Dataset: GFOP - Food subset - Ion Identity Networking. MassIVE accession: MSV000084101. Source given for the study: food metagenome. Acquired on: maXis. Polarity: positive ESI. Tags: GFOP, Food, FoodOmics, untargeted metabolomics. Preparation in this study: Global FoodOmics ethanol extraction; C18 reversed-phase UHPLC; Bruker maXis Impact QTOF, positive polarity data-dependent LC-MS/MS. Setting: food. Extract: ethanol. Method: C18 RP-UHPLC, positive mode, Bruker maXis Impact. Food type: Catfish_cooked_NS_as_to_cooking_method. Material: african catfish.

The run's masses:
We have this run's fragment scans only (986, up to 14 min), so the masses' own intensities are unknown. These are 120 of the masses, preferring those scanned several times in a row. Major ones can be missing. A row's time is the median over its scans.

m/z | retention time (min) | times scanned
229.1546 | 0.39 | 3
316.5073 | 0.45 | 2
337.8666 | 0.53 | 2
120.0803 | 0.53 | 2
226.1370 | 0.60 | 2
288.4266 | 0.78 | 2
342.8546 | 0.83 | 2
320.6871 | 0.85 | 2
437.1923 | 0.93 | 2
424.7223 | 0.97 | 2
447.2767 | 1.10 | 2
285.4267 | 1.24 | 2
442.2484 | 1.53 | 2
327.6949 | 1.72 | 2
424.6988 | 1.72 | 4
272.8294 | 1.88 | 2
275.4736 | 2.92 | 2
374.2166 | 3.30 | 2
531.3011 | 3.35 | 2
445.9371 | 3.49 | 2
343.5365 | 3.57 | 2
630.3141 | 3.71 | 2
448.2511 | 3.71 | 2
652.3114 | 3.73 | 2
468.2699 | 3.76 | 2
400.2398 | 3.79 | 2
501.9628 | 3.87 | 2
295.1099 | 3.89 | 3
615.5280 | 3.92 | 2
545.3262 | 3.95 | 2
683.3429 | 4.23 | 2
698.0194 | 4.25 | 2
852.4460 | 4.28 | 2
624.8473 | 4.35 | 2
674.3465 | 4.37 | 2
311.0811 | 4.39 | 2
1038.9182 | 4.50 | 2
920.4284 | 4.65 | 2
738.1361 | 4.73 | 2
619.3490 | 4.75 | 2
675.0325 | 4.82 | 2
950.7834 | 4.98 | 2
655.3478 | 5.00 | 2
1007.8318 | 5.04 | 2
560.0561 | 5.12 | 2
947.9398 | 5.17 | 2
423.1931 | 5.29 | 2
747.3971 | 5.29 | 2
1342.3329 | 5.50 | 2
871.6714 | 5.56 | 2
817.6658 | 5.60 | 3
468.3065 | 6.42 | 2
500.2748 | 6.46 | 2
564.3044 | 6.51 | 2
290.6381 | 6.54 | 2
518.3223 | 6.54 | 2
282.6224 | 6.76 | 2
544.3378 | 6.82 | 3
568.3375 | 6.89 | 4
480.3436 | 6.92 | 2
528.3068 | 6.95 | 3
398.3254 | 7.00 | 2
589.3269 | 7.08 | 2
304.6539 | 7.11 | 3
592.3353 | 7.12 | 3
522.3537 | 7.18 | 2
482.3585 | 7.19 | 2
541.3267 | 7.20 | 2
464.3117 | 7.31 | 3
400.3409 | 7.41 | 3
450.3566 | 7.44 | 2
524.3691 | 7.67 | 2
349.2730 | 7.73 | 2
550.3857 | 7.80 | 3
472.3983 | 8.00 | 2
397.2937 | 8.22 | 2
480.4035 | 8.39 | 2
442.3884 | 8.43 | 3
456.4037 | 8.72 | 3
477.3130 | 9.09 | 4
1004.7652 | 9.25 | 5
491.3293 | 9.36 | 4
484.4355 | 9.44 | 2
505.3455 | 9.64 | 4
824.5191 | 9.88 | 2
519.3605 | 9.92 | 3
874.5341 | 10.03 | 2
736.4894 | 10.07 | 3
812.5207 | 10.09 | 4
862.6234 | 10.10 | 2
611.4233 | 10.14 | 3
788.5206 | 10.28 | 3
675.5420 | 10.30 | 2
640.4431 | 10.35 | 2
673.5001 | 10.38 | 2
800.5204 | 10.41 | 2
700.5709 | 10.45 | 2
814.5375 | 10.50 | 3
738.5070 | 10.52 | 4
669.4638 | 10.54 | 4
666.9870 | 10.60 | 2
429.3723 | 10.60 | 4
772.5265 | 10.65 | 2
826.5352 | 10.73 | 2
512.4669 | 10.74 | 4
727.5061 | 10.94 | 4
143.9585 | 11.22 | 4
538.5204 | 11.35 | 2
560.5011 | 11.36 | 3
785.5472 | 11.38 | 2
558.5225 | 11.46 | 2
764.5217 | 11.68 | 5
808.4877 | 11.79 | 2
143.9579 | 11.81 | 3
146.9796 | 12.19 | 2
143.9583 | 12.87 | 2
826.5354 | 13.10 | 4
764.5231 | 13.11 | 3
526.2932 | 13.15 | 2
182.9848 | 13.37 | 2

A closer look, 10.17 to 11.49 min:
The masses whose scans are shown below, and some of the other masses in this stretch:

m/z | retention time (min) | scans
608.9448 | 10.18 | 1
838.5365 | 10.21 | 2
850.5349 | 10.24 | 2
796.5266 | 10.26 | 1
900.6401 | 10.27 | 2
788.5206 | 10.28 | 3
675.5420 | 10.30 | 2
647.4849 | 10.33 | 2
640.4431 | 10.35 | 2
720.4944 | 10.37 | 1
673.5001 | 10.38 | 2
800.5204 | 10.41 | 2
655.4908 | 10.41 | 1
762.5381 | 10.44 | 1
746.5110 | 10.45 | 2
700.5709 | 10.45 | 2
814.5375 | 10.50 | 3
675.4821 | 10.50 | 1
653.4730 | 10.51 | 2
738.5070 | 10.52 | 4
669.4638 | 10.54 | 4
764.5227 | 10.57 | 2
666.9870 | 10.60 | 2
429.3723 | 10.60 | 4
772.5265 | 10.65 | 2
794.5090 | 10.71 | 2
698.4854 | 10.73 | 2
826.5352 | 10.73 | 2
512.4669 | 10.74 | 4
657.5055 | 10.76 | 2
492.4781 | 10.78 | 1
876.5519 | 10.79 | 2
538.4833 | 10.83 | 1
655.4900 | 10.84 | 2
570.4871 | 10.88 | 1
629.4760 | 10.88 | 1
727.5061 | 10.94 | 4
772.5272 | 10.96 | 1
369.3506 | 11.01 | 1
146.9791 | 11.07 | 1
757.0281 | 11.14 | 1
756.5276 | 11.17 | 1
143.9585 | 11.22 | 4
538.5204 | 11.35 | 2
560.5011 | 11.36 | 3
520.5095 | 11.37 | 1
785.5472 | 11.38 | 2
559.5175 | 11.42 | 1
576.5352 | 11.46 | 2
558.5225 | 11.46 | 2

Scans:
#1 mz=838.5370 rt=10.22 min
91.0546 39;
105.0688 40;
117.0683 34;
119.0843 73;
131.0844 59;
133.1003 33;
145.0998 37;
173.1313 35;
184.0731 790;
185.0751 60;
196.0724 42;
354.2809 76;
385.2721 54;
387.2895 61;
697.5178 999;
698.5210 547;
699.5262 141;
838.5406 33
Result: The ion is C49H77NO8P+. (p = 0.98).
Peaks: m/z 105.0688 C8H9+ | m/z 119.0843 C9H11+ | m/z 131.0844 C10H11+ | m/z 184.0731 C5H15NO4P+ | m/z 196.0724 C6H15NO4P+ | m/z 385.2721 C25H37O3+ | m/z 697.5178 C47H69O4+ loss of C2H8NO4P | m/z 838.5406 C49H77NO8P+ (precursor)

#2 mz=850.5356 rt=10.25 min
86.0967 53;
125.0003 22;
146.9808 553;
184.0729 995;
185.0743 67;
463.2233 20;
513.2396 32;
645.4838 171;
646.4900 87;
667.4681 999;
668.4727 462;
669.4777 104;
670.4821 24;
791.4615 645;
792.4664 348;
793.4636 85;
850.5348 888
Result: The ion is C48H78NNaO8P+. (p = 0.97).
Peaks: m/z 86.0967 C5H12N+ | m/z 146.9808 C2H5NaO4P+ | m/z 791.4615 C45H69NaO8P+ loss of C3H9N | m/z 792.4664 C45H70NaO8P+• | m/z 850.5348 C48H78NNaO8P+ (precursor)

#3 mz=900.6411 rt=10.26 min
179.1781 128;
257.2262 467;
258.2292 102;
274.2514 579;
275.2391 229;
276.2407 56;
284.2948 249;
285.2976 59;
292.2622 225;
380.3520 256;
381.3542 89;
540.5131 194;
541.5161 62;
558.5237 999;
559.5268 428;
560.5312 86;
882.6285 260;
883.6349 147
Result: A weak lead: Hex2Cer 37:3;O2, C49H89NO13, [M+H]+. (p = 0.63).
Peaks: m/z 179.1781 C13H23+ | m/z 257.2262 C19H29+ | m/z 274.2514 C19H32N+ | m/z 284.2948 C18H38NO+ | m/z 292.2622 C19H34NO+ | m/z 380.3520 C24H46NO2+ | m/z 540.5131 C37H66NO+ | m/z 558.5237 C37H68NO2+ | m/z 882.6285 C49H88NO12+ loss of H2O | m/z 883.6349 C49H89NO12+•

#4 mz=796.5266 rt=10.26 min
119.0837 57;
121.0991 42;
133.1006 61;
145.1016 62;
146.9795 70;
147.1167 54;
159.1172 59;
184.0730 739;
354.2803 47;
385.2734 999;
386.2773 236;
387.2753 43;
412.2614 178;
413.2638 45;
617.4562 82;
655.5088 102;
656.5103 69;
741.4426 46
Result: Losses from the precursor: C2H8NO4P to 655.5088. Fragments with one fitting formula: 147.1167 C11H15+, 133.1006 C10H13+.

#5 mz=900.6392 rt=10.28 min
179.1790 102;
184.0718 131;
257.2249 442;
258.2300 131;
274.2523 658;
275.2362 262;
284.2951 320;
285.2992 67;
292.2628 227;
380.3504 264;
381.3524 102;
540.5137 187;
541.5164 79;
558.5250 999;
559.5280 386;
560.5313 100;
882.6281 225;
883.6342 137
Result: Best ion formula, uncertain: C49H90NO13+. (p = 0.89). Likely class: Sphingolipids.
Peaks: m/z 179.1790 C13H23+ | m/z 257.2249 C19H29+ | m/z 274.2523 C19H32N+ | m/z 275.2362 C19H31O+ | m/z 292.2628 C19H34NO+ | m/z 380.3504 C24H46NO2+ | m/z 540.5137 C37H66NO+ | m/z 882.6281 C49H88NO12+ loss of H2O | m/z 883.6342 C49H89NO12+•

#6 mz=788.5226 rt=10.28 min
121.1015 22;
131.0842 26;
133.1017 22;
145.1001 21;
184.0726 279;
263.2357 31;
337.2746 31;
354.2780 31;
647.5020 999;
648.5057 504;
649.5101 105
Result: The ion is C45H75NO8P+. (p = 1.00). Likely class: Glycerophospholipids.
Peaks: m/z 184.0726 C5H15NO4P+ | m/z 647.5020 C43H67O4+ loss of C2H8NO4P

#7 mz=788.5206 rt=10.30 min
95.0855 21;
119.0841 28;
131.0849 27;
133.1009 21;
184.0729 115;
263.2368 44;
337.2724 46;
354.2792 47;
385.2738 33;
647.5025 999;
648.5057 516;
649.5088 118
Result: The ion is C45H75NO8P+. (p = 1.00). Likely class: Glycerophospholipids.
Peaks: m/z 184.0729 C5H15NO4P+ | m/z 263.2368 C18H31O+ | m/z 337.2724 C21H37O3+ | m/z 354.2792 C24H36NO+ | m/z 647.5025 C43H67O4+ loss of C2H8NO4P

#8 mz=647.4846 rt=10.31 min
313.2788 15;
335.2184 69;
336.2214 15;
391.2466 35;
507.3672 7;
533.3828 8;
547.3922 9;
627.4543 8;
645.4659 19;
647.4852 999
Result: Ion C37H68NaO7+, likely [M+Na]+ of C37H68O7; structure open.

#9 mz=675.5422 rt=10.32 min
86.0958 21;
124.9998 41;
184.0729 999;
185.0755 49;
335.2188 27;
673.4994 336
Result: sphingomyelin; SM 32:1;O2; C37H75N2O6P; [M+H]+.
Peaks: m/z 124.9998 C2H6O4P+ | m/z 184.0729 C5H15NO4P+

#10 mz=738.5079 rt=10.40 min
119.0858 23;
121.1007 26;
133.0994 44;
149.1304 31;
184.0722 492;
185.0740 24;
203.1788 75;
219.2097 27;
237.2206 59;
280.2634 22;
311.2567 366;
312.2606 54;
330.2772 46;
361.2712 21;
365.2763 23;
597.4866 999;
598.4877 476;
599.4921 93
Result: The ion is C41H73NO8P+. (p = 1.00). Likely class: Glycerophospholipids.
Peaks: m/z 184.0722 C5H15NO4P+ | m/z 203.1788 C15H23+ | m/z 237.2206 C16H29O+ | m/z 311.2567 C19H35O3+ | m/z 330.2772 C22H36NO+ | m/z 597.4866 C39H65O4+ loss of C2H8NO4P

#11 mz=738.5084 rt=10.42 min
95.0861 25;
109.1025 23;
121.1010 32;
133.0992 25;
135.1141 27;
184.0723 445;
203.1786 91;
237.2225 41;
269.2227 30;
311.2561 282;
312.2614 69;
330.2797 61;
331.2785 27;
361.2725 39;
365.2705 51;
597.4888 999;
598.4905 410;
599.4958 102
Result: Best ion formula, uncertain: C41H73NO8P+. This scan alone may not settle the call. (p = 0.78).
Peaks: m/z 184.0723 C5H15NO4P+ | m/z 203.1786 C15H23+ | m/z 311.2561 C19H35O3+

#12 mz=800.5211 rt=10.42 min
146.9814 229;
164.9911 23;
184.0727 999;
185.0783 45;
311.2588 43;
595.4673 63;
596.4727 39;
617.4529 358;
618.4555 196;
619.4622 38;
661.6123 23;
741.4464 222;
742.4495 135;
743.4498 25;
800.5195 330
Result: The ion is C44H76NNaO8P+. (p = 0.98).
Peaks: m/z 146.9814 C2H5NaO4P+ | m/z 741.4464 C41H67NaO8P+ loss of C3H9N | m/z 742.4495 C41H68NaO8P+• | m/z 800.5195 C44H76NNaO8P+ (precursor)

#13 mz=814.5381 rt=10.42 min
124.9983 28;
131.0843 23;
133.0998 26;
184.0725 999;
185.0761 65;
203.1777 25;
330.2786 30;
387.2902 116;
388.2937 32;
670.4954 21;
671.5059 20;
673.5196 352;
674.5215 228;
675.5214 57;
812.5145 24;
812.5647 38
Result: The ion is C47H77NO8P+. (p = 0.99).
Peaks: m/z 184.0725 C5H15NO4P+ | m/z 387.2902 C28H37N+• | m/z 673.5196 C45H69O4+ loss of C2H8NO4P | m/z 674.5215 C41H73NO4P+ loss of C6H4O4

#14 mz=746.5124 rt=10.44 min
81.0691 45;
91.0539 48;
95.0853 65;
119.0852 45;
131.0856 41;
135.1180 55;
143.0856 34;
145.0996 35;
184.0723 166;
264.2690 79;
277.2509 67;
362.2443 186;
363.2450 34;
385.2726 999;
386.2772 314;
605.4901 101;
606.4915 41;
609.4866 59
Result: Best ion formula, uncertain: C43H73NO7P+. (p = 0.87).
Peaks: m/z 81.0691 C6H9+ | m/z 91.0539 C7H7+ | m/z 95.0853 C7H11+ | m/z 119.0852 C9H11+ | m/z 131.0856 C10H11+ | m/z 184.0723 C5H15NO4P+ | m/z 277.2509 C19H33O+ | m/z 385.2726 C25H37O3+ | m/z 605.4901 C41H65O3+ loss of C2H8NO4P | m/z 609.4866 C40H65O4+ loss of C3H8NO3P

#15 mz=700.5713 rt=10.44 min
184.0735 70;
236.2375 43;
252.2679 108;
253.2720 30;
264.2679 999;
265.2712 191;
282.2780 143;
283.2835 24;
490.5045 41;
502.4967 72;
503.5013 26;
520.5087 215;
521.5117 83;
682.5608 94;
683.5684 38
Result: hexosylceramide; HexCer 18:1;O2/16:0; C40H77NO8; [M+H]+.
Peaks: m/z 252.2679 C17H34N+ | m/z 264.2679 C18H34N+ | m/z 282.2780 C18H36NO+ | m/z 502.4967 C34H64NO+ loss of C6H14O7 | m/z 520.5087 C34H66NO2+ loss of C6H12O6 | m/z 682.5608 C40H76NO7+ loss of H2O

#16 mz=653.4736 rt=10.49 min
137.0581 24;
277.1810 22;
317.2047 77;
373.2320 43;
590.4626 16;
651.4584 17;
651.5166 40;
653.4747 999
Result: Best ion formula, uncertain: C39H66NaO6+. Another ion of the same compound would help confirm this.

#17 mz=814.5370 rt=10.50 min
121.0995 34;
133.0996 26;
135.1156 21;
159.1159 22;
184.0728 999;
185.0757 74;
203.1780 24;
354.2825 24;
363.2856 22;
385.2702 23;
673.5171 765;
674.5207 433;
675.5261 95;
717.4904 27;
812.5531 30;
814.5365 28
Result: The ion is C47H77NO8P+. (p = 0.99).
Peaks: m/z 184.0728 C5H15NO4P+ | m/z 673.5171 C45H69O4+ loss of C2H8NO4P | m/z 814.5365 C47H77NO8P+ (precursor)

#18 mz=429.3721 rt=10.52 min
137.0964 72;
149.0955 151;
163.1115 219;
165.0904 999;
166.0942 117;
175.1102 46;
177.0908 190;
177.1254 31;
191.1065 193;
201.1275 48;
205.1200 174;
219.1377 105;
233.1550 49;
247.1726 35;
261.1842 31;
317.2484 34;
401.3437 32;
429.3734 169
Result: The ion is C29H49O2+. (p = 0.99). Likely class: Prenol lipids.
Peaks: m/z 149.0955 C10H13O+ | m/z 163.1115 C11H15O+ | m/z 165.0904 C10H13O2+ | m/z 175.1102 C12H15O+ | m/z 177.0908 C11H13O2+ | m/z 191.1065 C12H15O2+ | m/z 201.1275 C14H17O+ | m/z 205.1200 C13H17O2+ | m/z 219.1377 C14H19O2+ | m/z 429.3734 C29H49O2+ (precursor)

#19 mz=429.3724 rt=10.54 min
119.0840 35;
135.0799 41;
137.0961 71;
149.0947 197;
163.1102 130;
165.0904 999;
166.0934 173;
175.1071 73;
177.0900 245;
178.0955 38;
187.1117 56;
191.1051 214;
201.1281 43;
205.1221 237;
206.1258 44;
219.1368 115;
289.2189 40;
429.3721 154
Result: The ion is C29H49O2+. (p = 0.98). Likely class: Prenol lipids.
Peaks: m/z 135.0799 C9H11O+ | m/z 137.0961 C9H13O+ | m/z 149.0947 C10H13O+ | m/z 163.1102 C11H15O+ | m/z 165.0904 C10H13O2+ | m/z 177.0900 C11H13O2+ | m/z 187.1117 C13H15O+ | m/z 191.1051 C12H15O2+ | m/z 205.1221 C13H17O2+ | m/z 219.1368 C14H19O2+ | m/z 429.3721 C29H49O2+ (precursor)

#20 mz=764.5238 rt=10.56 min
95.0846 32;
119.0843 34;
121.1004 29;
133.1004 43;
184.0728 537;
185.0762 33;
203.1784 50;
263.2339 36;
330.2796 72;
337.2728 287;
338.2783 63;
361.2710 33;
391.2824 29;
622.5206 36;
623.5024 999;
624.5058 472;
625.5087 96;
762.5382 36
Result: The ion is C43H75NO8P+. (p = 1.00). Likely class: Glycerophospholipids.
Peaks: m/z 133.1004 C10H13+ | m/z 184.0728 C5H15NO4P+ | m/z 203.1784 C15H23+ | m/z 337.2728 C21H37O3+ | m/z 623.5024 C41H67O4+ loss of C2H8NO4P

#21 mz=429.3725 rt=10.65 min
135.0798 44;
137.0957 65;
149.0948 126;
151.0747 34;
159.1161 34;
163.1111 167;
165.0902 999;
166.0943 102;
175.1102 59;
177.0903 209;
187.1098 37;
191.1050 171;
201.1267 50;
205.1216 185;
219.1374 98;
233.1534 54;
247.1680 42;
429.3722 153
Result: The ion is C29H49O2+. (p = 0.99). Likely class: Prenol lipids.
Peaks: m/z 135.0798 C9H11O+ | m/z 137.0957 C9H13O+ | m/z 149.0948 C10H13O+ | m/z 163.1111 C11H15O+ | m/z 165.0902 C10H13O2+ | m/z 175.1102 C12H15O+ | m/z 177.0903 C11H13O2+ | m/z 191.1050 C12H15O2+ | m/z 201.1267 C14H17O+ | m/z 205.1216 C13H17O2+ | m/z 219.1374 C14H19O2+ | m/z 233.1534 C15H21O2+ loss of C14H28 | m/z 247.1680 C16H23O2+ loss of C13H26 | m/z 429.3722 C29H49O2+ (precursor)

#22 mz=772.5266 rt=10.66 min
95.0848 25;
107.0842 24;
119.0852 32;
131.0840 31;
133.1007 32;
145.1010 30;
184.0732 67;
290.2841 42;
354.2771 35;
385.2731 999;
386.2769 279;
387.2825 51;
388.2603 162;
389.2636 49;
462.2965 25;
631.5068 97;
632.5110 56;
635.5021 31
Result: The ion is C45H75NO7P+. (p = 0.97). Likely class: Glycerophospholipids.
Peaks: m/z 184.0732 C5H15NO4P+ | m/z 290.2841 C20H36N+ | m/z 385.2731 C25H37O3+ | m/z 631.5068 C43H67O3+ loss of C2H8NO4P | m/z 632.5110 C39H71NO3P+ loss of C6H4O4

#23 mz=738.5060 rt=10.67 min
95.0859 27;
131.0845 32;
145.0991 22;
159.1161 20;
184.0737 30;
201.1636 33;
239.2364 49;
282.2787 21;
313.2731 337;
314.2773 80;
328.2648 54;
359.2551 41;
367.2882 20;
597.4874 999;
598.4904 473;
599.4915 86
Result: Lipid: PE 36:5 (C41H72NO8P, [M+H]+).
Peaks: m/z 239.2364 C16H31O+ | m/z 313.2731 C19H37O3+ | m/z 359.2551 C23H35O3+ | m/z 597.4874 C39H65O4+ loss of C2H8NO4P

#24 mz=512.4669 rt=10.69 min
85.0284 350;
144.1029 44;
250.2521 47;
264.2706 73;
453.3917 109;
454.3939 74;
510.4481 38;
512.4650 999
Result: The ion is C31H62NO4+. (p = 1.00). Likely class: Fatty Acyls.
Peaks: m/z 85.0284 C4H5O2+ | m/z 250.2521 C17H32N+ | m/z 453.3917 C28H53O4+ loss of C3H9N | m/z 512.4650 C31H62NO4+ (precursor)

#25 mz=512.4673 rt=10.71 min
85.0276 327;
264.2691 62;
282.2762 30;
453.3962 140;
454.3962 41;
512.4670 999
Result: The ion is C31H62NO4+. (p = 0.97).
Peaks: m/z 85.0276 C4H5O2+ | m/z 282.2762 C18H36NO+ | m/z 512.4670 C31H62NO4+ (precursor)

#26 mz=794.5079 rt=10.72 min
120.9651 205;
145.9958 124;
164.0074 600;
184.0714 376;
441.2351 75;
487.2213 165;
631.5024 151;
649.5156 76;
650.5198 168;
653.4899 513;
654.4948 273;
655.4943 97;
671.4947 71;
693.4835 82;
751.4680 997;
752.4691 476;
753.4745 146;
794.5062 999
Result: Best ion formula, uncertain: C45H74NNaO7P+. (p = 0.87). Likely class: Glycerophospholipids. Another ion of the same compound would help confirm this.
Peaks: m/z 164.0074 C2H8NNaO4P+ | m/z 751.4680 C43H69NaO7P+ loss of C2H5N | m/z 794.5062 C45H74NNaO7P+ (precursor)

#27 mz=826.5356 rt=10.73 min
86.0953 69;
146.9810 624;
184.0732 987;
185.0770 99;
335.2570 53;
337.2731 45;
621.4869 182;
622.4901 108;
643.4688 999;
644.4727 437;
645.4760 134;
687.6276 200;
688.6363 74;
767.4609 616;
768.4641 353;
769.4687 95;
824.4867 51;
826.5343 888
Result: Best ion formula, uncertain: C46H78NNaO8P+. Another ion of the same compound would help confirm this. (p = 0.54).
Peaks: m/z 86.0953 C5H12N+ | m/z 146.9810 C2H5NaO4P+ | m/z 335.2570 C21H35O3+ | m/z 337.2731 C21H37O3+ | m/z 767.4609 C43H69NaO8P+ loss of C3H9N | m/z 768.4641 C43H70NaO8P+• | m/z 826.5343 C46H78NNaO8P+ (precursor)

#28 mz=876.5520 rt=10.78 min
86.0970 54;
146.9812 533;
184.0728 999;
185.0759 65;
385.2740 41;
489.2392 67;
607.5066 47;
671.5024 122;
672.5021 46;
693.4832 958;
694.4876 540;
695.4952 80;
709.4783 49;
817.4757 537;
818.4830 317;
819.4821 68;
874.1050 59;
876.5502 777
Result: The ion is C50H80NNaO8P+. (p = 0.95). Likely class: Glycerophospholipids.
Peaks: m/z 146.9812 C2H5NaO4P+ | m/z 489.2392 C27H38O6P+ | m/z 694.4876 C41H70NNaO4P+ loss of C9H10O4 | m/z 817.4757 C47H71NaO8P+ loss of C3H9N | m/z 818.4830 C47H72NaO8P+• | m/z 876.5502 C50H80NNaO8P+ (precursor)

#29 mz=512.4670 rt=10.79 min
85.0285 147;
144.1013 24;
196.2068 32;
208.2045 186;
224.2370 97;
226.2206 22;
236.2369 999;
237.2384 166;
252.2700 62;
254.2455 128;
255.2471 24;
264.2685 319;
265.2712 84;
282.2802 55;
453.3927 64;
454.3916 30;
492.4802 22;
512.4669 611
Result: The ion is C31H62NO4+. (p = 0.98).
Peaks: m/z 85.0285 C4H5O2+ | m/z 208.2045 C14H26N+ | m/z 224.2370 C15H30N+ | m/z 236.2369 C16H30N+ | m/z 254.2455 C16H32NO+ | m/z 264.2685 C18H34N+ | m/z 453.3927 C28H53O4+ loss of C3H9N | m/z 512.4669 C31H62NO4+ (precursor)

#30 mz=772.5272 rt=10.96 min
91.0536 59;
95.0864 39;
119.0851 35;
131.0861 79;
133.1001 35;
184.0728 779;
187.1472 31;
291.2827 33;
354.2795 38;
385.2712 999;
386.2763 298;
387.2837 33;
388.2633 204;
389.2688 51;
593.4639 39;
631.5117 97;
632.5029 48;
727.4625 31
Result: The ion is C45H75NO7P+. (p = 0.97). Likely class: Glycerophospholipids.
Peaks: m/z 91.0536 C7H7+ | m/z 184.0728 C5H15NO4P+ | m/z 388.2633 C27H34NO+ | m/z 632.5029 C42H66NO3+ loss of C3H9O4P

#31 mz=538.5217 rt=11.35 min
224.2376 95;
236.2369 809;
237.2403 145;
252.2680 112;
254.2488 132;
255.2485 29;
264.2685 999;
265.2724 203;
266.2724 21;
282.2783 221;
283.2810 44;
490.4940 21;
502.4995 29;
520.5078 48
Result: Best ion formula, uncertain: C34H68NO3+. Another ion of the same compound would help confirm this. (p = 0.62).
Peaks: m/z 236.2369 C16H30N+ | m/z 252.2680 C17H34N+ | m/z 264.2685 C18H34N+ | m/z 282.2783 C18H36NO+ | m/z 520.5078 C34H66NO2+ loss of H2O

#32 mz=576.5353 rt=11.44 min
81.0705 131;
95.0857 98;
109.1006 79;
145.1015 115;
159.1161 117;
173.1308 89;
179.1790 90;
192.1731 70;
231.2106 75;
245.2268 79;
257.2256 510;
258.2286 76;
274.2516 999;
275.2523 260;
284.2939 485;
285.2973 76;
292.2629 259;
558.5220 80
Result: Ion C37H70NO3+, likely [M+H]+ of C37H69NO3; structure open. (p = 0.97). Likely class: Sphingolipids.
Peaks: m/z 95.0857 C7H11+ | m/z 109.1006 C8H13+ | m/z 159.1161 C12H15+ | m/z 173.1308 C13H17+ | m/z 179.1790 C13H23+ | m/z 192.1731 C13H22N+ | m/z 231.2106 C17H27+ | m/z 257.2256 C19H29+ | m/z 274.2516 C19H32N+ | m/z 284.2939 C18H38NO+ | m/z 292.2629 C19H34NO+ | m/z 558.5220 C37H68NO2+ loss of H2O

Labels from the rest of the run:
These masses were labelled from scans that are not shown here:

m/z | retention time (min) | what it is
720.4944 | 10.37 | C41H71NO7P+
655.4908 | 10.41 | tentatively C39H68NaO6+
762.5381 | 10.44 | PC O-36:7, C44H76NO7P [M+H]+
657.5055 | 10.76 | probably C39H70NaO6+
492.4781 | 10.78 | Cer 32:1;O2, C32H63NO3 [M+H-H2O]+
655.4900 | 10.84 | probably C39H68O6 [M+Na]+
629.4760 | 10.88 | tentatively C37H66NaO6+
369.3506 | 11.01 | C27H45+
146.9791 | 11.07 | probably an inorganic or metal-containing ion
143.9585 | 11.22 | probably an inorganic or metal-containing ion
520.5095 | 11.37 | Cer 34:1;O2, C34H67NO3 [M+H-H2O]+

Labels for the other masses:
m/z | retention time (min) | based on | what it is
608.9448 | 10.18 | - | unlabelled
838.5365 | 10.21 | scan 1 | C49H77NO8P+
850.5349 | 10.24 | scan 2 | C48H78NNaO8P+
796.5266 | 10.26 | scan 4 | unlabelled
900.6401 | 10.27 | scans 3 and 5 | tentatively Hex2Cer 37:3;O2, C49H89NO13 [M+H]+
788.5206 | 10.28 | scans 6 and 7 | C45H75NO8P+
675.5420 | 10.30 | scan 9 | SM 32:1;O2, C37H75N2O6P [M+H]+
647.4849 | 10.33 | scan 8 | probably C37H68O7 [M+Na]+
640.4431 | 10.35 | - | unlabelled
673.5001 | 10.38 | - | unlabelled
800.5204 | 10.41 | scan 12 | C44H76NNaO8P+
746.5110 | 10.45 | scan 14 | tentatively C43H73NO7P+
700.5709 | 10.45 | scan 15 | HexCer 18:1;O2/16:0, C40H77NO8 [M+H]+
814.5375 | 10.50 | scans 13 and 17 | C47H77NO8P+
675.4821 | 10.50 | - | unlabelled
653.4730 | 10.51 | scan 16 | tentatively C39H66NaO6+
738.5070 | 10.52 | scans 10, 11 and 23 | PE 36:5, C41H72NO8P [M+H]+
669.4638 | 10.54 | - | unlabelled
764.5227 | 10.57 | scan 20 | C43H75NO8P+
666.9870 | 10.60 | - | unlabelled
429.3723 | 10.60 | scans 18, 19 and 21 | C29H49O2+
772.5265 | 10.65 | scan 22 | C45H75NO7P+
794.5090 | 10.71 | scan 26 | tentatively C45H74NNaO7P+
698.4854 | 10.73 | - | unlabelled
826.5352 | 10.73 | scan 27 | tentatively C46H78NNaO8P+
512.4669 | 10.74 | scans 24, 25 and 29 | C31H62NO4+
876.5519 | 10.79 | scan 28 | C50H80NNaO8P+
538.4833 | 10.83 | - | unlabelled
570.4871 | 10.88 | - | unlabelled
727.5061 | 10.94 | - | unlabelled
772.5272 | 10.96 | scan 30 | C45H75NO7P+
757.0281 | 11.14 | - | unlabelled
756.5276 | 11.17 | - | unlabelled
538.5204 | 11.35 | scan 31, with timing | probably [M+H]+ of the molecule that gives 520.5095 (Cer 34:1;O2)
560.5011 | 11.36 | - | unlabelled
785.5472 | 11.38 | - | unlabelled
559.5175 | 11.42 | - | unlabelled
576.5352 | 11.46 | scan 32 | probably C37H69NO3 [M+H]+
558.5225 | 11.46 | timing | probably [M+H-H2O]+ of the molecule that gives 576.5352 (C37H69NO3)

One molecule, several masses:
- At 11.37 min, 2 masses probably come from one molecule, Cer 34:1;O2 (C34H67NO3): 520.5095 [M+H-H2O]+ and 538.5204 [M+H]+.
- At 11.46 min, 2 masses probably come from one molecule, C37H69NO3: 576.5352 [M+H]+ and 558.5225 [M+H-H2O]+.